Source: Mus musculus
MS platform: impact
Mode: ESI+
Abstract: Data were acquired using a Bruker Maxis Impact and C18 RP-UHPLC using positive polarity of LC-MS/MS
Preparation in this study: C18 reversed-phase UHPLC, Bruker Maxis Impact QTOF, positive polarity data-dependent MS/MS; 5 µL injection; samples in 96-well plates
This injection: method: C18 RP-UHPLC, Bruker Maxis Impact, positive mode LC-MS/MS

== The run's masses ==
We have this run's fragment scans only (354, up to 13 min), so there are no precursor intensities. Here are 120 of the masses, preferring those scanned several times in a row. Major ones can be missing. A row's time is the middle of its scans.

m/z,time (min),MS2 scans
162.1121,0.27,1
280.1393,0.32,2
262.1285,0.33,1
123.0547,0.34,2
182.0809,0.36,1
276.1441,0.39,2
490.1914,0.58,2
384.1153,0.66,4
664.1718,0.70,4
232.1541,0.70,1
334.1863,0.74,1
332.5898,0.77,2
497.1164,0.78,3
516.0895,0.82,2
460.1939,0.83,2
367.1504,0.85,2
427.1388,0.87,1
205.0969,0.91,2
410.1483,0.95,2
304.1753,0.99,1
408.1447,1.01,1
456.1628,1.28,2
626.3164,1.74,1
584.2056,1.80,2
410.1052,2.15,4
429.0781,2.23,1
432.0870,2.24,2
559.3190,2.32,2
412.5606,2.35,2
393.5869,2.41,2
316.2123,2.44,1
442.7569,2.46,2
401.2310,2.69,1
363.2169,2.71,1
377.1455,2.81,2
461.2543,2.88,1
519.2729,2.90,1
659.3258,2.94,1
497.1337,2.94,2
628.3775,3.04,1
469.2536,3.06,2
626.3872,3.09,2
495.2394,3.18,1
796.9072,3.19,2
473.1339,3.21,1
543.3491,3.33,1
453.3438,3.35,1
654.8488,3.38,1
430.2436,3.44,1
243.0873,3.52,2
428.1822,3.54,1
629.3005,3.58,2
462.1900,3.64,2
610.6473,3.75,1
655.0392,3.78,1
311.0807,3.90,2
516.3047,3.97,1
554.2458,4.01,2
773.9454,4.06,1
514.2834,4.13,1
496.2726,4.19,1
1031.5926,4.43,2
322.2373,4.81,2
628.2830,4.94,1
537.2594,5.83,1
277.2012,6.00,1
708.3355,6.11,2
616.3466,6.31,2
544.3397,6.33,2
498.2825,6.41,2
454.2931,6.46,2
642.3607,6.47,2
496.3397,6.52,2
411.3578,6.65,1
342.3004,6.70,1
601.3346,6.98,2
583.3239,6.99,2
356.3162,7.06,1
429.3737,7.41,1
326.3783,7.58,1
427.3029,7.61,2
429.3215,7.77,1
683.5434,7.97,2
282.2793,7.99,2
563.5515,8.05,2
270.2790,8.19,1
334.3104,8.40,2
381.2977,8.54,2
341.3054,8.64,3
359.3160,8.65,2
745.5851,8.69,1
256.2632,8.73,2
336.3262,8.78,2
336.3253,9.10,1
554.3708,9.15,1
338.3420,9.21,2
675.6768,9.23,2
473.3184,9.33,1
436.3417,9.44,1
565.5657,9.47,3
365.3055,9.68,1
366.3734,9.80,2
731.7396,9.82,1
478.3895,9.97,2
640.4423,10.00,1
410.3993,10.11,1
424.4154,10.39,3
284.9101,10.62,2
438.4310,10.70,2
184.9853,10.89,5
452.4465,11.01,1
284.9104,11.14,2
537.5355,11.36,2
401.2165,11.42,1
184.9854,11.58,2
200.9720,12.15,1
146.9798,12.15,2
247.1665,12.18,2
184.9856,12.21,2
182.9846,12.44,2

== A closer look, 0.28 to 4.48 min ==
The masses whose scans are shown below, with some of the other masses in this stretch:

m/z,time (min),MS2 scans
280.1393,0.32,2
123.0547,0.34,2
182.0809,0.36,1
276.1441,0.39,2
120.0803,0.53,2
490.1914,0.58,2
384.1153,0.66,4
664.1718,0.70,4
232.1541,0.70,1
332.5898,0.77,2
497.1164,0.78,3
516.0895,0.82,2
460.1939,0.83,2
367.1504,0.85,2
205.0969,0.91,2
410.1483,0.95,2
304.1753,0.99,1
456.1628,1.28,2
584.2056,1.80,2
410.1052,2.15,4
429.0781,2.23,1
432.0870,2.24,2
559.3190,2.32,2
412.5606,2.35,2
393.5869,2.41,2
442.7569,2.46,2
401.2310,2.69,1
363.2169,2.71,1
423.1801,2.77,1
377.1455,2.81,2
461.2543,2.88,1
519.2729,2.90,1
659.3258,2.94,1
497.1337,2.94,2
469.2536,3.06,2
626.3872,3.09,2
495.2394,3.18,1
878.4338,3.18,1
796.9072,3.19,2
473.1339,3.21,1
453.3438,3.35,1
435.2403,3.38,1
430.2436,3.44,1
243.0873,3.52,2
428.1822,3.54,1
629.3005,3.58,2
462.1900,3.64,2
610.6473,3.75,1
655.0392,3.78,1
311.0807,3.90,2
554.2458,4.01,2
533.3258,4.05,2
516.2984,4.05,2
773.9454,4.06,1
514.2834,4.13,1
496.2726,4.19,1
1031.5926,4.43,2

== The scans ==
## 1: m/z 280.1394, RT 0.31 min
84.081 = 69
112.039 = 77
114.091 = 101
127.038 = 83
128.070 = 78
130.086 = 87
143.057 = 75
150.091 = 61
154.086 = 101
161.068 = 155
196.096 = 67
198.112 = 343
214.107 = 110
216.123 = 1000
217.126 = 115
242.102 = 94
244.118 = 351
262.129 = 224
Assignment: Fragment formulas: 244.118 C11H18NO5+, 216.123 C10H18NO4+, 198.112 C10H16NO3+. Likely formula C11H21NO7 ([M+H]+, ion C11H22NO7+). (p = 0.99). Likely class: Carboxylic acids and derivatives.
Chance of each structure for C11H21NO7 [M+H]+:
22% CC(C)C(NCC(=O)C(O)C(O)C(O)CO)C(=O)O
20% N-(1-Deoxy-1-fructosyl)valine, CC(C)C(NCC1(O)OC(CO)C(O)C1O)C(=O)O
19% N-(1-deoxy-fructopyranos-1-yl)-valine betaine, CC(C)C(NCC1(O)OCC(O)C(O)C1O)C(=O)O
8% CC(C)C(NC(C=O)C(O)C(O)C(O)CO)C(=O)O
31% not listed

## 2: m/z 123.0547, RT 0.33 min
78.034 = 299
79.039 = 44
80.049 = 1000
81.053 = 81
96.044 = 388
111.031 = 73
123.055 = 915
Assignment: Peaks explained: 96.044 C5H6NO+, 80.049 C5H6N+, 78.034 C5H4N+. Nicotinamide, NC(=O)c1cccnc1; C6H6N2O, [M+H]+. No standard was run. (p = 0.91). Likely class: Pyridines and derivatives.
Chance of each structure for C6H6N2O [M+H]+:
91% Nicotinamide, NC(=O)c1cccnc1
9% not listed

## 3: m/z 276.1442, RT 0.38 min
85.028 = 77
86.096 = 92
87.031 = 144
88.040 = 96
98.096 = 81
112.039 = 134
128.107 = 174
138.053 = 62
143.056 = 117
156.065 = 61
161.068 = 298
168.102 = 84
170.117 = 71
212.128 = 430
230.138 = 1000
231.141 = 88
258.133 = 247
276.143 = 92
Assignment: Fragments: 258.133 C12H20NO5+, 230.138 C11H20NO4+, 212.128 C11H18NO3+, 128.107 C7H14NO+, 112.039 C5H6NO2+, 88.040 C3H6NO2+. The ion is C12H22NO6+. (p = 1.00) Likely class: Carboxylic acids and derivatives.

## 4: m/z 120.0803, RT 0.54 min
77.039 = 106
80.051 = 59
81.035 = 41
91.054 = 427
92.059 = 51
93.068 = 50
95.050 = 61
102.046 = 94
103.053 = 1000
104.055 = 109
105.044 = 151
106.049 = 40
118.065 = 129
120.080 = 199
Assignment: Fragment formulas: 103.053 C8H7+, 91.054 C7H7+. The ion is C8H10N+. (p = 1.00)

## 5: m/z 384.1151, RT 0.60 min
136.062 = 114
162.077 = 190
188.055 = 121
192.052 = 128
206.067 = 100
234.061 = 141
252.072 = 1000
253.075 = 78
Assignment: Losses: C5H8O4 (an anhydropentose) to 252.072. Level 2: S-N6-succinyladenosine | C14H17N5O8 | [M+H]+ | O=C(O)CC(Nc1ncnc2c1ncn2C1OC(CO)C(O)C1O)C(=O)O. Compound class: Nucleosides, nucleotides, and analogues / Purine nucleosides.

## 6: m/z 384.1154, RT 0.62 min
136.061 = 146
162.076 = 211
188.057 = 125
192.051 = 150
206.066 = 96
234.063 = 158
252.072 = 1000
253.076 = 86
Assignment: Level 2: S-N6-succinyladenosine | C14H17N5O8 | [M+H]+ | O=C(O)CC(Nc1ncnc2c1ncn2C1OC(CO)C(O)C1O)C(=O)O No standard was run, so an isomer is possible. Compound class: Nucleosides, nucleotides, and analogues / Purine nucleosides.

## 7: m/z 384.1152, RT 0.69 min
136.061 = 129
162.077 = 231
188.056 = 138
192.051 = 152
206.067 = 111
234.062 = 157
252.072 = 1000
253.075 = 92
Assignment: Fragment formulas: 252.072 C9H10N5O4+, 234.062 C9H8N5O3+, 206.067 C8H8N5O2+, 192.051 C7H6N5O2+, 188.056 C8H6N5O+, 162.077 C7H8N5+. C14H17N5O8, seen as [M+H]+. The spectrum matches S-N6-succinyladenosine, OC(=O)C(CC(=O)O)Nc1ncnc2c1ncn2C1OC(CO)C(O)C1O (MSI level 2). Class: Purine nucleosides.

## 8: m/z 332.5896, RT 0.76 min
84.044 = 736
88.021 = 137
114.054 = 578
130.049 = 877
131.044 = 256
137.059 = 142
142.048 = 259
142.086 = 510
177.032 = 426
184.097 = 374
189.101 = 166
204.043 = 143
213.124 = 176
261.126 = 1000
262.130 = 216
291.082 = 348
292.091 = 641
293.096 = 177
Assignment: Low-mass fragments fit 130.049 C5H8NO3+, 114.054 C5H8NO2+, 84.044 C4H6NO+.

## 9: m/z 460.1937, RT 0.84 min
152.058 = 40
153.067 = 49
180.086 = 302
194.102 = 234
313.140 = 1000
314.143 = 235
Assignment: 5-methyltetrahydrofolic acid, CN1c2c(nc(N)[nH]c2=O)NCC1CNc1ccc(C(=O)NC(CCC(=O)O)C(=O)O)cc1; C20H25N7O6, [M+H]+. No standard was run. (p = 0.93). Likely class: Pteridines and derivatives.
Chance of each structure for C20H25N7O6 [M+H]+:
93% 5-methyltetrahydrofolic acid, CN1c2c(nc(N)[nH]c2=O)NCC1CNc1ccc(C(=O)NC(CCC(=O)O)C(=O)O)cc1
7% not listed

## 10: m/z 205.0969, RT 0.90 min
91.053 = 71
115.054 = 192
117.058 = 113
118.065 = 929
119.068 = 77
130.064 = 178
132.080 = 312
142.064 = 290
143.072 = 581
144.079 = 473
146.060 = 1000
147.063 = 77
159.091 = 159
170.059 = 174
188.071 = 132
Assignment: Assigned ions: 146.060 C9H8NO+, 118.065 C8H8N+. [M+H]+, C11H12N2O2, NC(Cc1c[nH]c2ccccc12)C(=O)O, Tryptophan [level 2]. Class: Organoheterocyclic compounds > Indoles and derivatives.

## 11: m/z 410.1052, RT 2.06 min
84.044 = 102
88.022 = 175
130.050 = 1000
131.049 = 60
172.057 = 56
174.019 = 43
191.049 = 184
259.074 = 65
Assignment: Fragment formulas: 259.074 C10H15N2O4S+, 131.049 C9H7O+, 130.050 C5H8NO3+, 88.022 C3H6NS+, 84.044 C4H6NO+. Likely formula C14H23N3O7S2 ([M+H]+, ion C14H24N3O7S2+). (p = 0.96). Likely class: Carboxylic acids and derivatives.
Chance of each structure for C14H23N3O7S2 [M+H]+:
21% CSCSCC(NC(=O)CCC(NC(C)=O)C(=O)O)C(=O)NCC(=O)O (in silico)
8% CSCSCC(NC(=O)C(CCC(=O)O)NC(C)=O)C(=O)NCC(=O)O
71% not listed

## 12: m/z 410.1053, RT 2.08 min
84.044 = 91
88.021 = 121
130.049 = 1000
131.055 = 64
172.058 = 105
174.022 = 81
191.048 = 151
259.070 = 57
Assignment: Peaks explained: 259.070 C13H11N2O4+, 191.048 C6H11N2O3S+, 174.022 C6H8NO3S+, 130.049 C5H8NO3+, 88.021 C3H6NS+, 84.044 C4H6NO+. Likely formula C14H23N3O7S2 ([M+H]+, ion C14H24N3O7S2+). (p = 0.96). Likely class: Carboxylic acids and derivatives.
Chance of each structure for C14H23N3O7S2 [M+H]+:
21% CSCSCC(NC(=O)CCC(NC(C)=O)C(=O)O)C(=O)NCC(=O)O (in silico)
8% CSCSCC(NC(=O)C(CCC(=O)O)NC(C)=O)C(=O)NCC(=O)O
71% not listed

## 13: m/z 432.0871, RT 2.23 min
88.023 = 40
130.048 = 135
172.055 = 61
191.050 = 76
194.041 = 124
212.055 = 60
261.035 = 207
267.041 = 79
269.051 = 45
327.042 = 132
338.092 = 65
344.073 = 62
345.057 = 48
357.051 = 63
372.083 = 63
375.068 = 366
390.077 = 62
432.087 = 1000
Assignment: Likely formula C14H23N3O7S2 ([M+Na]+, ion C14H23N3NaO7S2+). (p = 0.94).
Chance of each structure for C14H23N3O7S2 [M+Na]+:
20% CCSSCC(NC(=O)CCC(NC(C)=O)C(=O)O)C(=O)NCC(=O)O (in silico)
80% not listed

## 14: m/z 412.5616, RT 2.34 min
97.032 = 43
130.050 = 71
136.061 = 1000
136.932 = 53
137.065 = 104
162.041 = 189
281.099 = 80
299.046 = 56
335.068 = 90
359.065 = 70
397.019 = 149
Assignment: Low-mass fragments fit 136.061 C5H6N5+, 130.050 C5H8NO3+.

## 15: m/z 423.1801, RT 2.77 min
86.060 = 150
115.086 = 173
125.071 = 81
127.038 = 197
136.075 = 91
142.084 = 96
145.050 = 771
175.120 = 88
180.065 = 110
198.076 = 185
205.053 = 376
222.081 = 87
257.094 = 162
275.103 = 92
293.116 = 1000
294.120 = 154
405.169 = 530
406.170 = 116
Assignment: Mass differences fit H2O to 405.169. Low-mass fragments fit 136.075 C8H10NO+, 125.071 C6H9N2O+, 115.086 C5H11N2O+, 86.060 C4H8NO+.

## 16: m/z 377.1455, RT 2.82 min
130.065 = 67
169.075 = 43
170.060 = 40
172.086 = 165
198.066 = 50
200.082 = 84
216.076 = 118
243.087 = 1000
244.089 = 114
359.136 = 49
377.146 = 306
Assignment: Assigned product ions: 243.087 C12H11N4O2+, 172.086 C10H10N3+. Riboflavin, Cc1cc2nc3c(=O)[nH]c(=O)nc-3n(CC(O)C(O)C(O)CO)c2cc1C; C17H20N4O6, [M+H]+. No standard was run. (p = 0.92). Likely class: Pteridines and derivatives.
Chance of each structure for C17H20N4O6 [M+H]+:
92% Riboflavin, Cc1cc2nc3c(=O)[nH]c(=O)nc-3n(CC(O)C(O)C(O)CO)c2cc1C
8% not listed

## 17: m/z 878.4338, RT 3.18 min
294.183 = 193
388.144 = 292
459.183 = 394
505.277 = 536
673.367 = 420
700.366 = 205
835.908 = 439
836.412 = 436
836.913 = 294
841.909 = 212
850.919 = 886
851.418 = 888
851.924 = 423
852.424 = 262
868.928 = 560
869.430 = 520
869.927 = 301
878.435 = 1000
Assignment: Mass differences fit HCN to 851.418.

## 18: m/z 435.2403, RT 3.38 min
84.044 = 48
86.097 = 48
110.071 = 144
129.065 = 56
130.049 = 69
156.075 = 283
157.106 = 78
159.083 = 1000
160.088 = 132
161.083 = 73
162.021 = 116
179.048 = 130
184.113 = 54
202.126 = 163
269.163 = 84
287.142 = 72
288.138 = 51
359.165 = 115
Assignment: Low-mass fragments fit 130.049 C5H8NO3+, 129.065 C5H9N2O2+, 110.071 C5H8N3+.

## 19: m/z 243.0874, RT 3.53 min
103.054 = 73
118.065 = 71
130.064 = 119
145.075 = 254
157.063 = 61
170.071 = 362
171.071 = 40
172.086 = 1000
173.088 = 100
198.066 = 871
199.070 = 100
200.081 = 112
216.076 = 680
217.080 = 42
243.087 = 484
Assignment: Fragment formulas: 198.066 C11H8N3O+, 172.086 C10H10N3+. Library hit: lumichrome; C12H10N4O2; [M+H]+; Cc1cc2nc3[nH]c(=O)[nH]c(=O)c3nc2cc1C. Compound class: Organoheterocyclic compounds / Pteridines and derivatives.

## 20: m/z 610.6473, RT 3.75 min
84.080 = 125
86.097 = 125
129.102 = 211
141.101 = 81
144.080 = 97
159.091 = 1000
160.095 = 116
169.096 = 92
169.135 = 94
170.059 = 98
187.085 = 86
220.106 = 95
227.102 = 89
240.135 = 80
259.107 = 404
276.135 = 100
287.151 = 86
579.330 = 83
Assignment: Low-mass fragments fit 169.096 C8H13N2O2+, 159.091 C10H11N2+, 129.102 C6H13N2O+, 86.097 C5H12N+, 84.080 C5H10N+.

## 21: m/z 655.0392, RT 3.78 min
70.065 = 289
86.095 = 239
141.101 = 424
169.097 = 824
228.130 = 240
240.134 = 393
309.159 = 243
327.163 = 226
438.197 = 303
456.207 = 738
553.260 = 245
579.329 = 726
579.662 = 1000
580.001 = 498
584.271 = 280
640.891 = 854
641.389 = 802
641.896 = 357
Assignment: Low-mass fragments fit 169.097 C8H13N2O2+, 70.065 C4H8N+.

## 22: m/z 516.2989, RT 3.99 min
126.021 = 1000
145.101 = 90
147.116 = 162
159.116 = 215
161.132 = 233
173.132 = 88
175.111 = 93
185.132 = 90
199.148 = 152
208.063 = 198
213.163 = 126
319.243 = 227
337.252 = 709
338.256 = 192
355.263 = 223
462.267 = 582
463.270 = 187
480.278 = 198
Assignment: Fragments: 462.267 C26H40NO4S+, 355.263 C24H35O2+, 337.252 C24H33O+, 161.132 C12H17+, 159.116 C12H15+, 126.021 C2H8NO3S+. Likely formula C26H45NO7S ([M+H]+, ion C26H46NO7S+). (p = 0.99) Likely class: Steroids and steroid derivatives.

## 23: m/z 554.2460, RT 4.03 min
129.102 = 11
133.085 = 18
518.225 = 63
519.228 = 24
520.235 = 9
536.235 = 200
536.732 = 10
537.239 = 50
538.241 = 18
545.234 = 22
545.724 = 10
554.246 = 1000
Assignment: Assigned product ions: 536.235 C26H31FN9OS+, 518.225 C26H29FN9S+, 129.102 C6H13N2O+. Formula only (level 4): C26H32FN9O2S, [M+H]+.

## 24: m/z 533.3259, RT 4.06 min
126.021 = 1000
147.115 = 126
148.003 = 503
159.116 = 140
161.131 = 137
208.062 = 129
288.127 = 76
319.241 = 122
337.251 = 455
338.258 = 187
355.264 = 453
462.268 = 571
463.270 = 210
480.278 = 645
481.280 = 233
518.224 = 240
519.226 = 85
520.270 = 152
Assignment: Comes out with scan 22, and the two masses fit one molecule, C26H45NO7S, as [M+H]+ there and [M+NH4]+ here. Assigned ions: 355.264 C21H39O2S+, 159.116 C12H15+, 126.021 C2H8NO3S+. Likely taurohyocholic acid, CC(CCC(=O)NCCS(=O)(=O)O)C1CCC2C3C(O)C(O)C4CC(O)CCC4(C)C3CCC12C or a close isomer (C26H45NO7S, [M+NH4]+). (p = 0.80). Likely class: Steroids and steroid derivatives.
Chance of each structure for C26H45NO7S [M+NH4]+:
18% taurohyocholic acid, CC(CCC(=O)NCCS(=O)(=O)O)C1CCC2C3C(O)C(O)C4CC(O)CCC4(C)C3CCC12C
6% CC(CCC(=O)NCCS(=O)(=O)O)C1CCC2C3(O)CCC4CC(O)CCC4(C)C3CC(O)C12C
76% not listed

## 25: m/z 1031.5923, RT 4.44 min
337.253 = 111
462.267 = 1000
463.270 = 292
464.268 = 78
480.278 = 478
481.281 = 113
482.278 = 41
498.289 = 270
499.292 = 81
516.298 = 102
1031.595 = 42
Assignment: Peaks explained: 482.278 C22H44NO8S+, 337.253 C24H33O+. The ion is C52H91N2O14S2+. (p = 1.00) Likely class: Steroids and steroid derivatives.

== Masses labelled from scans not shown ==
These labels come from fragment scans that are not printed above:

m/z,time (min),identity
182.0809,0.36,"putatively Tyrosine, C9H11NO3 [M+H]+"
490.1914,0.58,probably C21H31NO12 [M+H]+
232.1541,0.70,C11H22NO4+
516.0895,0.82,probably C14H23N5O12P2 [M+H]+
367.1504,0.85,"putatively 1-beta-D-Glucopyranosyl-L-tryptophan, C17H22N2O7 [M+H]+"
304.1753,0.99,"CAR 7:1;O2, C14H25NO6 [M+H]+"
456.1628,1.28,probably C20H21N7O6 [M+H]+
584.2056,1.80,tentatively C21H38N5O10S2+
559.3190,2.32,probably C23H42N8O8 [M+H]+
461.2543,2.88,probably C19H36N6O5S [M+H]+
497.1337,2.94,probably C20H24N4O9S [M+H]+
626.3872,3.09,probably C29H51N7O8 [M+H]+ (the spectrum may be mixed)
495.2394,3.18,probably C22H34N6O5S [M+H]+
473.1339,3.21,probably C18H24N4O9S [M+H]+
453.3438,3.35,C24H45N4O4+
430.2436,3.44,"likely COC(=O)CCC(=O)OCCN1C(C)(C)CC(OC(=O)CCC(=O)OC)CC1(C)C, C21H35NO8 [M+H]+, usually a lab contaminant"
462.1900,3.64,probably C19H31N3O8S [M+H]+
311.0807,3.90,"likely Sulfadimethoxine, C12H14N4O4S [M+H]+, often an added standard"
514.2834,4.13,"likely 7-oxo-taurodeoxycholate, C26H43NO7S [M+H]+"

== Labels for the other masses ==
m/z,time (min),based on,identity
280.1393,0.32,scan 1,probably C11H21NO7 [M+H]+
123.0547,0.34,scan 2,"Nicotinamide, C6H6N2O [M+H]+"
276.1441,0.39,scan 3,C12H22NO6+
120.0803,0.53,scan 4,C8H10N+
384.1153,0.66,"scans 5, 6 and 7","putatively S-N6-succinyladenosine, C14H17N5O8 [M+H]+"
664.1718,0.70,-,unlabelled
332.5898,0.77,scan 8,unlabelled
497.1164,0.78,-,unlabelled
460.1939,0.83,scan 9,"5-methyltetrahydrofolic acid, C20H25N7O6 [M+H]+"
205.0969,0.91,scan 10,"putatively Tryptophan, C11H12N2O2 [M+H]+"
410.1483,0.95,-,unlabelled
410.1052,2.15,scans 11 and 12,probably C14H23N3O7S2 [M+H]+
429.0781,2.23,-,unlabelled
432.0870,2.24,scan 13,probably C14H23N3O7S2 [M+Na]+
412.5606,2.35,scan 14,unlabelled
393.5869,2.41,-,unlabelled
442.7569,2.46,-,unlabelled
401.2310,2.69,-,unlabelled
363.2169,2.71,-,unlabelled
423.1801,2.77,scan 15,unlabelled
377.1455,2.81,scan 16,"Riboflavin, C17H20N4O6 [M+H]+"
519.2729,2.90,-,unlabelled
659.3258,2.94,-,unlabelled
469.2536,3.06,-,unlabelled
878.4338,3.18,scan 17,unlabelled
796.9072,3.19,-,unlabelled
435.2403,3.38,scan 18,unlabelled
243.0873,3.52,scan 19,"putatively lumichrome, C12H10N4O2 [M+H]+"
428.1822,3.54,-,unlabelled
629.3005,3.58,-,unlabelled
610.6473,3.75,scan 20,unlabelled
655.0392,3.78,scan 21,unlabelled
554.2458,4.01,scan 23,probably C26H32FN9O2S [M+H]+
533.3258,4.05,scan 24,"likely taurohyocholic acid or an isomer, C26H45NO7S [M+NH4]+"
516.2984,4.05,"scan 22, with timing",probably [M+H]+ of the molecule that gives 533.3258 (likely taurohyocholic acid or an isomer)
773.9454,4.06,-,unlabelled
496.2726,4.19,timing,probably [M+H-H2O]+ of the molecule that gives 514.2834 (likely 7-oxo-taurodeoxycholate)
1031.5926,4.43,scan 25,C52H91N2O14S2+

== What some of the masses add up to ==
- At 4.05 min, 2 masses probably come from one molecule, likely taurohyocholic acid or an isomer (C26H45NO7S): 533.3258 [M+NH4]+ and 516.2984 [M+H]+.
- At 4.13 min, 2 masses probably come from one molecule, likely 7-oxo-taurodeoxycholate (C26H43NO7S): 514.2834 [M+H]+ and 496.2726 [M+H-H2O]+.